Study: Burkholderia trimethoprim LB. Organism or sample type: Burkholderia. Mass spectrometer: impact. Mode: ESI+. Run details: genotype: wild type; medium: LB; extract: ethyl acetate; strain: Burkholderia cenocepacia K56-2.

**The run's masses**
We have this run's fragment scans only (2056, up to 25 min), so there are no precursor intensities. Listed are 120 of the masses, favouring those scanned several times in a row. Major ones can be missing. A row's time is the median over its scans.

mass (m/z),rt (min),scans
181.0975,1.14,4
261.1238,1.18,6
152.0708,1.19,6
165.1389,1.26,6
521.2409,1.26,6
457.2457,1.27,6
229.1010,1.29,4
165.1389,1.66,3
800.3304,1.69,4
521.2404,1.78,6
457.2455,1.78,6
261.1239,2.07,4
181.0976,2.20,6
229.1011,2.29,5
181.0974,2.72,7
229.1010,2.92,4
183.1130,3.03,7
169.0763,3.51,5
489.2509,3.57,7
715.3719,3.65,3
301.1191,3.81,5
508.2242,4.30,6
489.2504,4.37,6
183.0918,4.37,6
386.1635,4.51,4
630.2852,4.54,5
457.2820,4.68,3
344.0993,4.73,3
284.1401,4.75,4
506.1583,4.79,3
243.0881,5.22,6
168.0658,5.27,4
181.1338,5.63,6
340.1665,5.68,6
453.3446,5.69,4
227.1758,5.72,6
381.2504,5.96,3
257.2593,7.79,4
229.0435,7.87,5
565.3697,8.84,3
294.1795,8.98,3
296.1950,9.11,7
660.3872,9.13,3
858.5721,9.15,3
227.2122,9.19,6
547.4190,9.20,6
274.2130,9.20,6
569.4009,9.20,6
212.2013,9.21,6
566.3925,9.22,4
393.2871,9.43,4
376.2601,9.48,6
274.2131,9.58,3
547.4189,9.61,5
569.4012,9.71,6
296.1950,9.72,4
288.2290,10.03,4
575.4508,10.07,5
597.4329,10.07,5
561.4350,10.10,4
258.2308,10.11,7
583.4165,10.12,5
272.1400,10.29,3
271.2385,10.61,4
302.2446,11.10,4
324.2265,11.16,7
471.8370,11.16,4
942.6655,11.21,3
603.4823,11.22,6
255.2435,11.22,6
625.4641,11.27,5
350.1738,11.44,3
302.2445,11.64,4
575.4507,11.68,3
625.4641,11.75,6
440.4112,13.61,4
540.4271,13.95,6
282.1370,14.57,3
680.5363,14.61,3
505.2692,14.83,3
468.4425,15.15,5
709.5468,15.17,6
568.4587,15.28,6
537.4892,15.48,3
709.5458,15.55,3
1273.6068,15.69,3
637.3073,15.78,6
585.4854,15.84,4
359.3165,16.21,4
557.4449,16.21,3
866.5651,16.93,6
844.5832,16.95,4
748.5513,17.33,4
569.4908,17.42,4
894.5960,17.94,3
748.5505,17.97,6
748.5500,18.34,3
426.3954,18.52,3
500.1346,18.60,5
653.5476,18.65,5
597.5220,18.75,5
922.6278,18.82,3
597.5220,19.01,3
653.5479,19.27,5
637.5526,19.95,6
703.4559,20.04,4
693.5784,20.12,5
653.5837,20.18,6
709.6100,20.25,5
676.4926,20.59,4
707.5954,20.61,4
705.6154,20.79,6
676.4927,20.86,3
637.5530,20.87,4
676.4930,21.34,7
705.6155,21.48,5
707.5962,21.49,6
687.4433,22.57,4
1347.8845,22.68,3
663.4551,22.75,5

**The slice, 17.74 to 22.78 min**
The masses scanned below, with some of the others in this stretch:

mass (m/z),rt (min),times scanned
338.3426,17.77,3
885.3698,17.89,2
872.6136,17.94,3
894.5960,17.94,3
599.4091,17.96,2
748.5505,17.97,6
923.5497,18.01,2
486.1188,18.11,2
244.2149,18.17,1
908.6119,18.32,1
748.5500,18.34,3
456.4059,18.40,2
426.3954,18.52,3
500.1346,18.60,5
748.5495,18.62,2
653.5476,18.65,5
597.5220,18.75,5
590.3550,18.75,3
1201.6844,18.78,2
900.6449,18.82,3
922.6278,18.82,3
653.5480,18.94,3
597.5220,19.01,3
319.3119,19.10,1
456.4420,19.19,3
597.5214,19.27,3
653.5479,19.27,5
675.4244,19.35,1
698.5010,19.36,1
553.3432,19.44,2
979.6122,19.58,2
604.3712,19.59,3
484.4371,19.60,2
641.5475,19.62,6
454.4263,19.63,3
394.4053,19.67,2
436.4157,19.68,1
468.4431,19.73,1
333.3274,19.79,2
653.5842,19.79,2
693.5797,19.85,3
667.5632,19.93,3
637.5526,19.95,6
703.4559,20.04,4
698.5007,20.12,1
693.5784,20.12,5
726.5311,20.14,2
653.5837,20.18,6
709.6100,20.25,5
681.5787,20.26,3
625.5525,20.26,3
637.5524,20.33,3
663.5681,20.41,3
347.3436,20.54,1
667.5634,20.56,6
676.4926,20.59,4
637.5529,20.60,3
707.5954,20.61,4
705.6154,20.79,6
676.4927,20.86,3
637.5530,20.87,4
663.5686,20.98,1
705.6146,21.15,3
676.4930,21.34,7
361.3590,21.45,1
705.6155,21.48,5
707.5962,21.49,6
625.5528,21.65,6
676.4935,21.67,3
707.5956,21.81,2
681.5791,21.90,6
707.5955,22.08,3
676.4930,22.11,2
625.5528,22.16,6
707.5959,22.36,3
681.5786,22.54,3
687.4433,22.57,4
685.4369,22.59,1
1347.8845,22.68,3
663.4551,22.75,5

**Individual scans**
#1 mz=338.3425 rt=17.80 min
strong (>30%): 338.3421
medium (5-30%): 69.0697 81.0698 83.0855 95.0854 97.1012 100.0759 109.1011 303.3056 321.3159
Likely formula C22H43NO ([M+H]+, ion C22H44NO+). Estimated probability 0.96. Likely class: Fatty Acyls.
Peak formulas, by exact mass:
69.0697: C5H9+
81.0698: C6H9+
83.0855: C6H11+
95.0854: C7H11+
97.1012: C7H13+
100.0759: C5H10NO+
109.1011: C8H13+
321.3159: C22H41O+ (NH3 lost)
338.3421: C22H44NO+ (precursor)

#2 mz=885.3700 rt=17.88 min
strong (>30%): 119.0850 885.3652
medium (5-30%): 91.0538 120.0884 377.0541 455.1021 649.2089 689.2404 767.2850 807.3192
Tentatively CC(C)(c1ccccc1)c1ccc(OP2(=O)OCC3(CO2)COP(=O)(Oc2ccc(C(C)(C)c4ccccc4)cc2C(C)(C)c2ccccc2)OC3)c(C(C)(C)c2ccccc2)c1 (C53H58O8P2, [M+H]+). This scan alone may not settle the call. Estimated probability 0.52.
Structure candidates for C53H58O8P2 [M+H]+, most likely first:
CC(C)(c1ccccc1)c1ccc(OP2(=O)OCC3(CO2)COP(=O)(Oc2ccc(C(C)(C)c4ccccc4)cc2C(C)(C)c2ccccc2)OC3)c(C(C)(C)c2ccccc2)c1 0.52
not listed 0.48
Peak formulas, by exact mass:
91.0538: C7H7+
119.0850: C9H11+
377.0541: C14H19O8P2+
649.2089: C35H39O8P2+
689.2404: C38H43O8P2+
767.2850: C51H45O3P2+
807.3192: C47H53O8P2+ (C6H6 lost)
885.3652: C53H59O8P2+ (precursor)

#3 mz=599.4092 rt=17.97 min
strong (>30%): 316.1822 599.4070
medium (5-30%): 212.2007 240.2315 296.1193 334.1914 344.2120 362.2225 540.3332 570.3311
Mass differences fit C3H9N to 540.3332.

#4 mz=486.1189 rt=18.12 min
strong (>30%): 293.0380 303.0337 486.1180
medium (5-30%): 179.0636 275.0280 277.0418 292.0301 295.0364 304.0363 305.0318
Formula candidates: C19H24N3O10S+ 0.58. Top candidate: [M+H]+ of C19H23N3O10S. If C19H24N3O10S+: fragment formulas: 305.0318 C11H13O8S+, 303.0337 C11H11O10+, 293.0380 C16H9N2O2S+, 292.0301 C9H10NO10+, 277.0418 C16H9N2OS+, 179.0636 C9H11N2S+.

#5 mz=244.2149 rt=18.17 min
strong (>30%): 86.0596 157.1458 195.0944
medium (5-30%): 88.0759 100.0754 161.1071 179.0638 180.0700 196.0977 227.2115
Unknown.

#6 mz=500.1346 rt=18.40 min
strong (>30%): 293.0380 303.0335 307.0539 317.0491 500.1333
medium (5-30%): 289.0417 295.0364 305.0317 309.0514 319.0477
Formula candidates: C20H26N3O10S+ 0.44.

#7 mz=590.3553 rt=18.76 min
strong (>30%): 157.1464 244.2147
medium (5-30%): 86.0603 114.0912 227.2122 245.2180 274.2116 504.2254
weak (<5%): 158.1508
Small ions: 114.0912 C6H12NO+, 86.0603 C4H8NO+.

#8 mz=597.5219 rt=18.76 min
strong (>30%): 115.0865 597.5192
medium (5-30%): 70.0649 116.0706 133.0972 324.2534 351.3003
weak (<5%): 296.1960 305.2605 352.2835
[M+H]+ of C35H68N2O5; a weak lead is 5-amino-2-(9-undecanoyloxynonadecanoylamino)pentanoic acid, CCCCCCCCCCC(=O)OC(CCCCCCCCCC)CCCCCCCC(=O)NC(CCCN)C(=O)O or something close to it. Estimated probability 0.53.
Peak formulas, by exact mass:
70.0649: C4H8N+
115.0865: C5H11N2O+
116.0706: C5H10NO2+
133.0972: C5H13N2O2+
324.2534: C19H34NO3+
351.3003: C21H39N2O2+
352.2835: C21H38NO3+
597.5192: C35H69N2O5+ (precursor)

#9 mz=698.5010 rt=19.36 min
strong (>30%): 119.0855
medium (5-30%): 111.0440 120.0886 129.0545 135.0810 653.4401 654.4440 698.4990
Tentative composition C42H68NO7+. This scan alone may not settle the call. Estimated probability 0.71.
Structure candidates for C42H64O7 [M+NH4]+, most likely first:
CCCCCCCCCCCCCCCCCC(=O)OCC(O)C1OC(c2ccc(C)c(C)c2)OC2COC(c3ccc(C)c(C)c3)OC21 0.21
not listed 0.79
Peak formulas, by exact mass:
111.0440: C6H7O2+
119.0855: C9H11+
129.0545: C6H9O3+
135.0810: C9H11O+
653.4401: C40H61O7+ (C2H7N lost)
698.4990: C42H68NO7+ (precursor)

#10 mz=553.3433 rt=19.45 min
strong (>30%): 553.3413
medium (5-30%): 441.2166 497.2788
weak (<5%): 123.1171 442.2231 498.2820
Likely formula C32H51O4P ([M+Na]+, ion C32H51NaO4P+). Another ion of the same compound would help confirm this. Estimated probability 0.83.
Peak formulas, by exact mass:
123.1171: C9H15+
441.2166: C24H35NaO4P+
442.2231: C24H36NaO4P+•
497.2788: C28H43NaO4P+ (C4H8 lost)
553.3413: C32H51NaO4P+ (precursor)

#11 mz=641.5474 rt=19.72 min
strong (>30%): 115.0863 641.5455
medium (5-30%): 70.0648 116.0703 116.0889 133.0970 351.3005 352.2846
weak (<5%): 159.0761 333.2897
Likely formula C37H72N2O6 ([M+H]+, ion C37H73N2O6+). Estimated probability 0.83.
Peak formulas, by exact mass:
70.0648: C4H8N+
115.0863: C5H11N2O+
116.0703: C5H10NO2+
133.0970: C5H13N2O2+
159.0761: C6H11N2O3+
333.2897: C21H37N2O+
351.3005: C21H39N2O2+
352.2846: C21H38NO3+
641.5455: C37H73N2O6+ (precursor)

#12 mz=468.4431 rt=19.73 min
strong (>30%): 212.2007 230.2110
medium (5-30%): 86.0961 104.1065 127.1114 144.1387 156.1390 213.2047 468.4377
[M+H]+ of C29H57NO3; a weak lead is 2-(hexadecanoylamino)ethyl undecanoate, CCCCCCCCCCCCCCCC(=O)NCCOC(=O)CCCCCCCCCC or something close to it. Estimated probability 0.51.
Peak formulas, by exact mass:
86.0961: C5H12N+
104.1065: C5H14NO+
127.1114: C8H15O+
144.1387: C8H18NO+
156.1390: C9H18NO+
212.2007: C13H26NO+
230.2110: C13H28NO2+
468.4377: C29H58NO3+ (precursor)

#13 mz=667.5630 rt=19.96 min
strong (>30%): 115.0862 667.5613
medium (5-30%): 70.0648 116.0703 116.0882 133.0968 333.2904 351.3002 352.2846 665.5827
Likely formula C39H74N2O6 ([M+H]+, ion C39H75N2O6+). Estimated probability 0.88. Likely class: Carboxylic acids and derivatives.
Structure candidates for C39H74N2O6 [M+H]+, most likely first:
CCCCCCC=CCCCCCCCC(O)CC(=O)OC(CCCCCCCCCCCCC)CC(=O)NC(CCCN)C(=O)O (in silico) 0.11
not listed 0.89
Peak formulas, by exact mass:
70.0648: C4H8N+
115.0862: C5H11N2O+
116.0703: C5H10NO2+
133.0968: C5H13N2O2+
333.2904: C21H37N2O+
351.3002: C21H39N2O2+
352.2846: C21H38NO3+
667.5613: C39H75N2O6+ (precursor)

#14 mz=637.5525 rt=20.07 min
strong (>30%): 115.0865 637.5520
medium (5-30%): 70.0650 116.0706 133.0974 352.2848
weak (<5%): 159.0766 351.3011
Likely formula C38H72N2O5 ([M+H]+, ion C38H73N2O5+). Estimated probability 0.99. Likely class: Carboxylic acids and derivatives.
Structure candidates for C38H72N2O5 [M+H]+, most likely first:
CCCCCCCCCC=CCCCCCCCC(=O)OC(CCCCCC)CCCCCCC(=O)NC(CCCN)C(=O)O 0.10
CCCCCCCC=CCCCCCCCC(=O)OC(CCCCCCCC)CCCCCCC(=O)NC(CCCN)C(=O)O 0.08
CCCCCCCCCCCC(CC(=O)NC(CCCN)C(=O)O)OC(=O)CCCCCCCCCC1CC1CCCCCC (in silico) 0.05
not listed 0.77
Peak formulas, by exact mass:
70.0650: C4H8N+
115.0865: C5H11N2O+
116.0706: C5H10NO2+
133.0974: C5H13N2O2+
159.0766: C6H11N2O3+
351.3011: C21H39N2O2+
352.2848: C21H38NO3+
637.5520: C38H73N2O5+ (precursor)

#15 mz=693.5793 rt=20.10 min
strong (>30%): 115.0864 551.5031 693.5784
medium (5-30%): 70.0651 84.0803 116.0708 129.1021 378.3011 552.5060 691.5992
Small ions: 129.1021 C6H13N2O+, 116.0708 C5H10NO2+, 115.0864 C5H11N2O+, 84.0803 C5H10N+, 70.0651 C4H8N+. Commonly read as 84.0803 (lysine or pipecolate immonium), 70.0651 (proline immonium), though other structures fit. Formula candidates: C41H77N2O6+ 0.38.

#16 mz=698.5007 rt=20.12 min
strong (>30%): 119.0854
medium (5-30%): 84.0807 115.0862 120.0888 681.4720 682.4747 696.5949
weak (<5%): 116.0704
Likely formula C42H64O7 ([M+NH4]+, ion C42H68NO7+). Estimated probability 0.71.
Structure candidates for C42H64O7 [M+NH4]+, most likely first:
CCCCCCCCCCCCCCCCCC(=O)OCC(O)C1OC(c2ccc(C)c(C)c2)OC2COC(c3ccc(C)c(C)c3)OC21 0.33
not listed 0.67
Peak formulas, by exact mass:
119.0854: C9H11+
681.4720: C42H65O7+ (NH3 lost)

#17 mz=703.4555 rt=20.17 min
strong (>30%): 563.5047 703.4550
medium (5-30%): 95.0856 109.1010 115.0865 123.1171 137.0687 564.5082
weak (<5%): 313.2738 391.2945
Elutes with scan 16, and the two masses fit one molecule, C42H64O7, as [M+NH4]+ there and [M+Na]+ here. So this ion is probably C42H64NaO7+.

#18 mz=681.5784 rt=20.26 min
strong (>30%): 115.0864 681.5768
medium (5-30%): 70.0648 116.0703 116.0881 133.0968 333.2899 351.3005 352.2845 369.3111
[M+H]+ of C40H76N2O6; a weak lead is CCCCCCCCCCCCCC(CC(=O)NC(CCCN)C(=O)O)OC(=O)CC(O)CCCCCCCC1CC1CCCCCC or something close to it. Estimated probability 0.53. Likely class: Carboxylic acids and derivatives.
Peak formulas, by exact mass:
70.0648: C4H8N+
115.0864: C5H11N2O+
116.0703: C5H10NO2+
133.0968: C5H13N2O2+
333.2899: C21H37N2O+
351.3005: C21H39N2O2+
352.2845: C21H38NO3+
369.3111: C21H41N2O3+
681.5768: C40H77N2O6+ (precursor)

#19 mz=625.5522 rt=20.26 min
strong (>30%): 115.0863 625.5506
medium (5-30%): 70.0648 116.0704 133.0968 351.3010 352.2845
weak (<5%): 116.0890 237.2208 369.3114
[M+H]+ of C37H72N2O5; a weak lead is CCCCCCCCCCCCCCCC(=O)OC(CCCCCCCCCCCCC)CC(=O)NC(CCCN)C(=O)O or something close to it. Estimated probability 0.52.
Structure candidates for C37H72N2O5 [M+H]+, most likely first:
CCCCCCCCCCCCCCCC(=O)OC(CCCCCCCCCCCCC)CC(=O)NC(CCCN)C(=O)O 0.42
CCCCCCCCCCCCCCCC(=O)OC(CCCCCCCC)CCCCCCC(=O)NC(CCCN)C(=O)O 0.04
not listed 0.54
Peak formulas, by exact mass:
70.0648: C4H8N+
115.0863: C5H11N2O+
116.0704: C5H10NO2+
133.0968: C5H13N2O2+
237.2208: C16H29O+
351.3010: C21H39N2O2+
352.2845: C21H38NO3+
369.3114: C21H41N2O3+
625.5506: C37H73N2O5+ (precursor)

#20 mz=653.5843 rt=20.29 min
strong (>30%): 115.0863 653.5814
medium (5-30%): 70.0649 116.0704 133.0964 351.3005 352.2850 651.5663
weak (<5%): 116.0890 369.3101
Likely formula C39H76N2O5 ([M+H]+, ion C39H77N2O5+). Estimated probability 0.97.
Structure candidates for C39H76N2O5 [M+H]+, most likely first:
CCCCCCCCCCCCCCCCC(=O)OC(CCCCCCCCCCCCCC)CC(=O)NC(CCCN)C(=O)O 0.15
CC(C)CCCCCCCCCCCCCC(=O)OC(CCCCCCCCCCCC(C)C)CC(=O)NC(CCCN)C(=O)O (in silico) 0.06
CCCCCCCCCCCCCCCCC(=O)OC(CCCCCCCC)CCCCCCCC(=O)NC(CCCN)C(=O)O 0.03
not listed 0.76
Peak formulas, by exact mass:
70.0649: C4H8N+
115.0863: C5H11N2O+
116.0704: C5H10NO2+
133.0964: C5H13N2O2+
351.3005: C21H39N2O2+
352.2850: C21H38NO3+
369.3101: C21H41N2O3+
653.5814: C39H77N2O5+ (precursor)

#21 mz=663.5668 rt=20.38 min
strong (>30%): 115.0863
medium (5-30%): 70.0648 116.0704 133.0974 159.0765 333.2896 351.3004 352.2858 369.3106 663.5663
Likely formula C40H74N2O5 ([M+H]+, ion C40H75N2O5+). Estimated probability 0.94.
Structure candidates for C40H74N2O5 [M+H]+, most likely first:
CCCCCCCC=CCCCCCCCC(=O)OC(C=CCCCCCCCC)CCCCCCC(=O)NC(CCCN)C(=O)O 0.08
CCCCCC=CCC=CCCCCCCCC(=O)OC(CCCCCCCC)CCCCCCCC(=O)NC(CCCN)C(=O)O 0.04
CCCCCC=CCC=CCCCCCCCCCCCC(=O)OC(CCCCCC)CCCCCC(=O)NC(CCCN)C(=O)O 0.03
not listed 0.85
Peak formulas, by exact mass:
70.0648: C4H8N+
115.0863: C5H11N2O+
116.0704: C5H10NO2+
133.0974: C5H13N2O2+
159.0765: C6H11N2O3+
333.2896: C21H37N2O+
351.3004: C21H39N2O2+
352.2858: C24H36N2+•
369.3106: C21H41N2O3+
663.5663: C40H75N2O5+ (precursor)

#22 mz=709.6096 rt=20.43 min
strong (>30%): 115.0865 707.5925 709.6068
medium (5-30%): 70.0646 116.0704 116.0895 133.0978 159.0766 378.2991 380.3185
Tentative composition C42H81N2O6+. Estimated probability 0.65.
Structure candidates for C42H80N2O6 [M+H]+, most likely first:
CCCCCCCCCCCCCCCC(CC(=O)NC(CCCN)C(=O)O)OC(=O)CC(O)CCCCCCCC1CC1CCCCCC 0.44
not listed 0.56
Peak formulas, by exact mass:
70.0646: C4H8N+
115.0865: C5H11N2O+
116.0704: C5H10NO2+
133.0978: C5H13N2O2+
159.0766: C6H11N2O3+
378.2991: C23H40NO3+
709.6068: C42H81N2O6+ (precursor)

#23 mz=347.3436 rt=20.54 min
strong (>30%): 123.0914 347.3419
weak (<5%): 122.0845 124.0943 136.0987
Likely 1-hexadecyl-N,N-dimethylpyridin-1-ium-4-amine, CCCCCCCCCCCCCCCC[n+]1ccc(N(C)C)cc1 or a close isomer (C23H43N2, [M]+). Estimated probability 0.70.
Peak formulas, by exact mass:
122.0845: C7H10N2+•
123.0914: C7H11N2+
347.3419: C23H43N2+ (precursor)

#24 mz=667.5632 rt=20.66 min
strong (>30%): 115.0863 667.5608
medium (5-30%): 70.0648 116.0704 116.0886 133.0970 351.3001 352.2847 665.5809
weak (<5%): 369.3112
Likely formula C39H74N2O6 ([M+H]+, ion C39H75N2O6+). Estimated probability 0.88.
Structure candidates for C39H74N2O6 [M+H]+, most likely first:
CCCCCCC=CCCCCCCCC(O)CC(=O)OC(CCCCCCCCCCCCC)CC(=O)NC(CCCN)C(=O)O (in silico) 0.11
not listed 0.89
Peak formulas, by exact mass:
70.0648: C4H8N+
115.0863: C5H11N2O+
116.0704: C5H10NO2+
133.0970: C5H13N2O2+
351.3001: C21H39N2O2+
352.2847: C21H38NO3+
369.3112: C21H41N2O3+
667.5608: C39H75N2O6+ (precursor)

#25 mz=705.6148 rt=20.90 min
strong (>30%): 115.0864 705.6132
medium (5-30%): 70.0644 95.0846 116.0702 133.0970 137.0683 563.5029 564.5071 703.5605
Likely formula C43H80N2O5 ([M+H]+, ion C43H81N2O5+). Estimated probability 0.93.
Structure candidates for C43H80N2O5 [M+H]+, most likely first:
CCCCCCCCC=CCCCCCCCCCC(=O)OC(C=CCCCCCCCC)CCCCCCC(=O)NC(CCCN)C(=O)O 0.10
CCCCCCCCCC=CCCCCCCCC(=O)OC(C=CCCCCCCCCC)CCCCCCC(=O)NC(CCCN)C(=O)O 0.09
CCCCCCC=CCC=CCCCCCCCCCC(=O)OC(CCCCCCCC)CCCCCCCC(=O)NC(CCCN)C(=O)O 0.04
CCCCCCCC=CCC=CCCCCCCCCCCCC(=O)OC(CCCCCC)CCCCCCC(=O)NC(CCCN)C(=O)O 0.03
not listed 0.74
Peak formulas, by exact mass:
70.0644: C4H8N+
95.0846: C7H11+
115.0864: C5H11N2O+
116.0702: C5H10NO2+
133.0970: C5H13N2O2+
563.5029: C36H67O4+
705.6132: C43H81N2O5+ (precursor)

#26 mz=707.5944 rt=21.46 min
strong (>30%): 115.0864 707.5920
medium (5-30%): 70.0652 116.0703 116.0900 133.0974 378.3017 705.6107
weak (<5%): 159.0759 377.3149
Likely formula C42H78N2O6 ([M+H]+, ion C42H79N2O6+). Estimated probability 0.85.
Peak formulas, by exact mass:
70.0652: C4H8N+
115.0864: C5H11N2O+
116.0703: C5H10NO2+
133.0974: C5H13N2O2+
159.0759: C6H11N2O3+
377.3149: C23H41N2O2+
707.5920: C42H79N2O6+ (precursor)

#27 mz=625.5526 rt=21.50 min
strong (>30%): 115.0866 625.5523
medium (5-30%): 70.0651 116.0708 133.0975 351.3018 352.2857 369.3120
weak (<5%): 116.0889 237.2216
[M+H]+ of C37H72N2O5; a weak lead is CCCCCCCCCCCCCCCC(=O)OC(CCCCCCCCCCCCC)CC(=O)NC(CCCN)C(=O)O or something close to it. Estimated probability 0.52. Likely class: Carboxylic acids and derivatives.
Structure candidates for C37H72N2O5 [M+H]+, most likely first:
CCCCCCCCCCCCCCCC(=O)OC(CCCCCCCCCCCCC)CC(=O)NC(CCCN)C(=O)O 0.42
CCCCCCCCCCCCCCCC(=O)OC(CCCCCCCC)CCCCCCC(=O)NC(CCCN)C(=O)O 0.04
not listed 0.54
Peak formulas, by exact mass:
70.0651: C4H8N+
115.0866: C5H11N2O+
116.0708: C5H10NO2+
133.0975: C5H13N2O2+
237.2216: C16H29O+
369.3120: C21H41N2O3+
625.5523: C37H73N2O5+ (precursor)

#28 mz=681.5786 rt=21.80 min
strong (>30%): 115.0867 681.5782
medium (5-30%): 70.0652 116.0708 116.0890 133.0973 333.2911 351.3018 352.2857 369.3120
[M+H]+ of C40H76N2O6; a weak lead is CCCCCCCCCCCCCC(CC(=O)NC(CCCN)C(=O)O)OC(=O)CC(O)CCCCCCCC1CC1CCCCCC or something close to it. Estimated probability 0.53.
Peak formulas, by exact mass:
70.0652: C4H8N+
115.0867: C5H11N2O+
116.0708: C5H10NO2+
133.0973: C5H13N2O2+
352.2857: C24H36N2+•
369.3120: C21H41N2O3+
681.5782: C40H77N2O6+ (precursor)

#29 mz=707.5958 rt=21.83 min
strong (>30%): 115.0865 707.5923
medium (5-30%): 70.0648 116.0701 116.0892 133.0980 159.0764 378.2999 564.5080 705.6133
Likely formula C42H78N2O6 ([M+H]+, ion C42H79N2O6+). Estimated probability 0.85.
Peak formulas, by exact mass:
70.0648: C4H8N+
115.0865: C5H11N2O+
116.0701: C5H10NO2+
159.0764: C6H11N2O3+
378.2999: C23H40NO3+
707.5923: C42H79N2O6+ (precursor)

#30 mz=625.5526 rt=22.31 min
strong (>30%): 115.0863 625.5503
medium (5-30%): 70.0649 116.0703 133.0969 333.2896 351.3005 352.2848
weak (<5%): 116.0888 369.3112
[M+H]+ of C37H72N2O5; a weak lead is CCCCCCCCCCCCCCCC(=O)OC(CCCCCCCCCCCCC)CC(=O)NC(CCCN)C(=O)O or something close to it. Estimated probability 0.52. Likely class: Carboxylic acids and derivatives.
Structure candidates for C37H72N2O5 [M+H]+, most likely first:
CCCCCCCCCCCCCCCC(=O)OC(CCCCCCCCCCCCC)CC(=O)NC(CCCN)C(=O)O 0.42
CCCCCCCCCCCCCCCC(=O)OC(CCCCCCCC)CCCCCCC(=O)NC(CCCN)C(=O)O 0.04
not listed 0.54
Peak formulas, by exact mass:
70.0649: C4H8N+
115.0863: C5H11N2O+
116.0703: C5H10NO2+
133.0969: C5H13N2O2+
333.2896: C21H37N2O+
351.3005: C21H39N2O2+
352.2848: C21H38NO3+
369.3112: C21H41N2O3+
625.5503: C37H73N2O5+ (precursor)

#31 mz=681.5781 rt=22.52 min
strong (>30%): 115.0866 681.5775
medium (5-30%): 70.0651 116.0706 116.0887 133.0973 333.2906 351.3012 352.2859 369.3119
[M+H]+ of C40H76N2O6; a weak lead is CCCCCCCCCCCCCC(CC(=O)NC(CCCN)C(=O)O)OC(=O)CC(O)CCCCCCCC1CC1CCCCCC or something close to it. Estimated probability 0.53. Likely class: Carboxylic acids and derivatives.
Peak formulas, by exact mass:
70.0651: C4H8N+
115.0866: C5H11N2O+
116.0706: C5H10NO2+
133.0973: C5H13N2O2+
333.2906: C21H37N2O+
351.3012: C21H39N2O2+
352.2859: C24H36N2+•
369.3119: C21H41N2O3+
681.5775: C40H77N2O6+ (precursor)

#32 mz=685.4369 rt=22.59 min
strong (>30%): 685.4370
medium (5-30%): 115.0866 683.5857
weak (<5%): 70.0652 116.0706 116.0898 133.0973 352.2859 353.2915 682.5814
Small ions: 133.0973 C5H13N2O2+, 116.0706 C5H10NO2+, 115.0866 C5H11N2O+, 70.0652 C4H8N+. Commonly read as 70.0652 (proline immonium), though other structures fit.

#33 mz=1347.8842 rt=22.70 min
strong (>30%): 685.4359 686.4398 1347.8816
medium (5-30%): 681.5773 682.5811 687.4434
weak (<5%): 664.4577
The ion is C84H126NaO8P2+. Another ion of the same compound would help confirm this. Much of the strong signal is not assigned to this ion.

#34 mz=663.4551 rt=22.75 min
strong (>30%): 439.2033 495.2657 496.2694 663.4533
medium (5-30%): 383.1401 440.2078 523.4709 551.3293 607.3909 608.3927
Likely Tris(2,4-di-tert-butylphenyl)phosphate, CC(C)(C)c1ccc(OP(=O)(Oc2ccc(C(C)(C)C)cc2C(C)(C)C)Oc2ccc(C(C)(C)C)cc2C(C)(C)C)c(C(C)(C)C)c1 (C42H63O4P, [M+H]+). Estimated probability 0.83.
Structure candidates for C42H63O4P [M+H]+, most likely first:
Tris(2,4-di-tert-butylphenyl)phosphate, CC(C)(C)c1ccc(OP(=O)(Oc2ccc(C(C)(C)C)cc2C(C)(C)C)Oc2ccc(C(C)(C)C)cc2C(C)(C)C)c(C(C)(C)C)c1 0.83
not listed 0.17
Peak formulas, by exact mass:
383.1401: C22H24O4P+
439.2033: C26H32O4P+
495.2657: C30H40O4P+
551.3293: C34H48O4P+
607.3909: C38H56O4P+ (C4H8 lost)
663.4533: C42H64O4P+ (precursor)

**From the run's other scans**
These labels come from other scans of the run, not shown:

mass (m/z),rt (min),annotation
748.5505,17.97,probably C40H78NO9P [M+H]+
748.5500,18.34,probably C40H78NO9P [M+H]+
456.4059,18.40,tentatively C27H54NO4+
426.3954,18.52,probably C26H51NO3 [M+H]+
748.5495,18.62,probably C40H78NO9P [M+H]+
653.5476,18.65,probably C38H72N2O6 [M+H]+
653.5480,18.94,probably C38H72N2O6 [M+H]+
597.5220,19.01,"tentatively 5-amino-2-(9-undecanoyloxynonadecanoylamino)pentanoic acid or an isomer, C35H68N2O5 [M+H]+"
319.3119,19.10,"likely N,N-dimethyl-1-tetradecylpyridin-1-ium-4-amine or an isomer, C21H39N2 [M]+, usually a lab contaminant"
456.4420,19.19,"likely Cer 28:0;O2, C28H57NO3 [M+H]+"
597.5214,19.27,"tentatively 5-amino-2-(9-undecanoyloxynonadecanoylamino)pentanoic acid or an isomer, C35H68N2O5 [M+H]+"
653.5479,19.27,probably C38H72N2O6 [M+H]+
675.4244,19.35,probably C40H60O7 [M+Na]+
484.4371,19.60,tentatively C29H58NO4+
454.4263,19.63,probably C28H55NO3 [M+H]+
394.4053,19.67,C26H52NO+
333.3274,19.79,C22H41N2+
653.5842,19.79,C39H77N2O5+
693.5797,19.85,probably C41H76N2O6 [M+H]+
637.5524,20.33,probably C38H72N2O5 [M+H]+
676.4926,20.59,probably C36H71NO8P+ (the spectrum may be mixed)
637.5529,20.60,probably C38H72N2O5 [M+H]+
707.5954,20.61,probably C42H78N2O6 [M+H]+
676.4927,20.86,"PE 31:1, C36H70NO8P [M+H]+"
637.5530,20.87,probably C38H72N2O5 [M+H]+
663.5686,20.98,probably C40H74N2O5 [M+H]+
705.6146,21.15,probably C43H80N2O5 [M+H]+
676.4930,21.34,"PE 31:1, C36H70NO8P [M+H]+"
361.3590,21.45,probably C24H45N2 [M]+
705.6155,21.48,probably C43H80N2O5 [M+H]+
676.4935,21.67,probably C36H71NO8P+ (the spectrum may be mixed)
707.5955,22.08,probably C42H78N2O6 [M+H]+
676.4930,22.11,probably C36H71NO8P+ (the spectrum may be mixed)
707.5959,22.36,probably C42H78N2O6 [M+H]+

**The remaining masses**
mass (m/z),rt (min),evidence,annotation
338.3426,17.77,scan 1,probably C22H43NO [M+H]+
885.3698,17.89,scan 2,"tentatively CC(C)(c1ccccc1)c1ccc(OP2(=O)OCC3(CO2)COP(=O)(Oc2ccc(C(C)(C)c4ccccc4)cc2C(C)(C)c2ccccc2)OC3)c(C(C)(C)c2ccccc2)c1, C53H58O8P2 [M+H]+, usually a lab contaminant"
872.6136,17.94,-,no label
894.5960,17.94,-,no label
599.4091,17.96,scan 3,no label
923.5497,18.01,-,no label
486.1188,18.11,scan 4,no label
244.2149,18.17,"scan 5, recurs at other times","no label (perhaps background, or a peak's tail)"
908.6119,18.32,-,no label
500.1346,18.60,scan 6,no label
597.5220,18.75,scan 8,"tentatively 5-amino-2-(9-undecanoyloxynonadecanoylamino)pentanoic acid or an isomer, C35H68N2O5 [M+H]+"
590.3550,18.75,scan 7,no label
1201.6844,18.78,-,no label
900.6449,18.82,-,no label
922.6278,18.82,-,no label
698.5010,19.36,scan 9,tentatively C42H68NO7+
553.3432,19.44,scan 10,probably C32H51O4P [M+Na]+
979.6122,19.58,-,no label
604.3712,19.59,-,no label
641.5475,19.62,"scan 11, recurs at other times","probably C37H72N2O6 [M+H]+ (perhaps background, or a peak's tail)"
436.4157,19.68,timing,probably [M+H-H2O]+ of the molecule that gives 454.4263 (C28H55NO3)
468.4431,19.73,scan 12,"tentatively 2-(hexadecanoylamino)ethyl undecanoate or an isomer, C29H57NO3 [M+H]+"
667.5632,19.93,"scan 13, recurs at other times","probably C39H74N2O6 [M+H]+ (perhaps background, or a peak's tail)"
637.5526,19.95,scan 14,probably C38H72N2O5 [M+H]+
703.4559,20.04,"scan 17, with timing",probably [M+Na]+ of the molecule that gives 698.5007 (C42H64O7)
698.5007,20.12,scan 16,probably C42H64O7 [M+NH4]+
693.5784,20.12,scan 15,no label
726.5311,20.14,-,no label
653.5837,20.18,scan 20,probably C39H76N2O5 [M+H]+
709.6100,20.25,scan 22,tentatively C42H81N2O6+
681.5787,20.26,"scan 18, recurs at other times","tentatively CCCCCCCCCCCCCC(CC(=O)NC(CCCN)C(=O)O)OC(=O)CC(O)CCCCCCCC1CC1CCCCCC or an isomer, C40H76N2O6 [M+H]+ (perhaps background, or a peak's tail)"
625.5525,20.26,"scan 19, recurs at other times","tentatively CCCCCCCCCCCCCCCC(=O)OC(CCCCCCCCCCCCC)CC(=O)NC(CCCN)C(=O)O or an isomer, C37H72N2O5 [M+H]+ (perhaps background, or a peak's tail)"
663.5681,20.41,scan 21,probably C40H74N2O5 [M+H]+
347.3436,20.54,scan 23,"likely 1-hexadecyl-N,N-dimethylpyridin-1-ium-4-amine or an isomer, C23H43N2 [M]+"
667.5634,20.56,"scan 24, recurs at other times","probably C39H74N2O6 [M+H]+ (perhaps background, or a peak's tail)"
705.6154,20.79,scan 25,probably C43H80N2O5 [M+H]+
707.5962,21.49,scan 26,probably C42H78N2O6 [M+H]+
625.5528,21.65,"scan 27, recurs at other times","tentatively CCCCCCCCCCCCCCCC(=O)OC(CCCCCCCCCCCCC)CC(=O)NC(CCCN)C(=O)O or an isomer, C37H72N2O5 [M+H]+ (perhaps background, or a peak's tail)"
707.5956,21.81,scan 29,probably C42H78N2O6 [M+H]+
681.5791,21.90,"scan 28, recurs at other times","tentatively CCCCCCCCCCCCCC(CC(=O)NC(CCCN)C(=O)O)OC(=O)CC(O)CCCCCCCC1CC1CCCCCC or an isomer, C40H76N2O6 [M+H]+ (perhaps background, or a peak's tail)"
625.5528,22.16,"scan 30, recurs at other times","tentatively CCCCCCCCCCCCCCCC(=O)OC(CCCCCCCCCCCCC)CC(=O)NC(CCCN)C(=O)O or an isomer, C37H72N2O5 [M+H]+ (perhaps background, or a peak's tail)"
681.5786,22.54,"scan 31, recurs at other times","tentatively CCCCCCCCCCCCCC(CC(=O)NC(CCCN)C(=O)O)OC(=O)CC(O)CCCCCCCC1CC1CCCCCC or an isomer, C40H76N2O6 [M+H]+ (perhaps background, or a peak's tail)"
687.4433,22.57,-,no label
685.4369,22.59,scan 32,no label
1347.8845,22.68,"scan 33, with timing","probably [2M+Na]+ of the molecule that gives 663.4551 (likely Tris(2,4-di-tert-butylphenyl)phosphate), usually a lab contaminant"
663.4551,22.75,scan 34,"likely Tris(2,4-di-tert-butylphenyl)phosphate, C42H63O4P [M+H]+, usually a lab contaminant"

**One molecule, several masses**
- At 19.63 min, 2 masses probably come from one molecule, C28H55NO3: 454.4263 [M+H]+ and 436.4157 [M+H-H2O]+.
- At 20.12 min, 2 masses probably come from one molecule, C42H64O7: 698.5007 [M+NH4]+ and 703.4559 [M+Na]+.
- At 22.75 min, 2 masses probably come from one molecule, likely Tris(2,4-di-tert-butylphenyl)phosphate (C42H63O4P), usually a lab contaminant: 663.4551 [M+H]+ and 1347.8845 [2M+Na]+.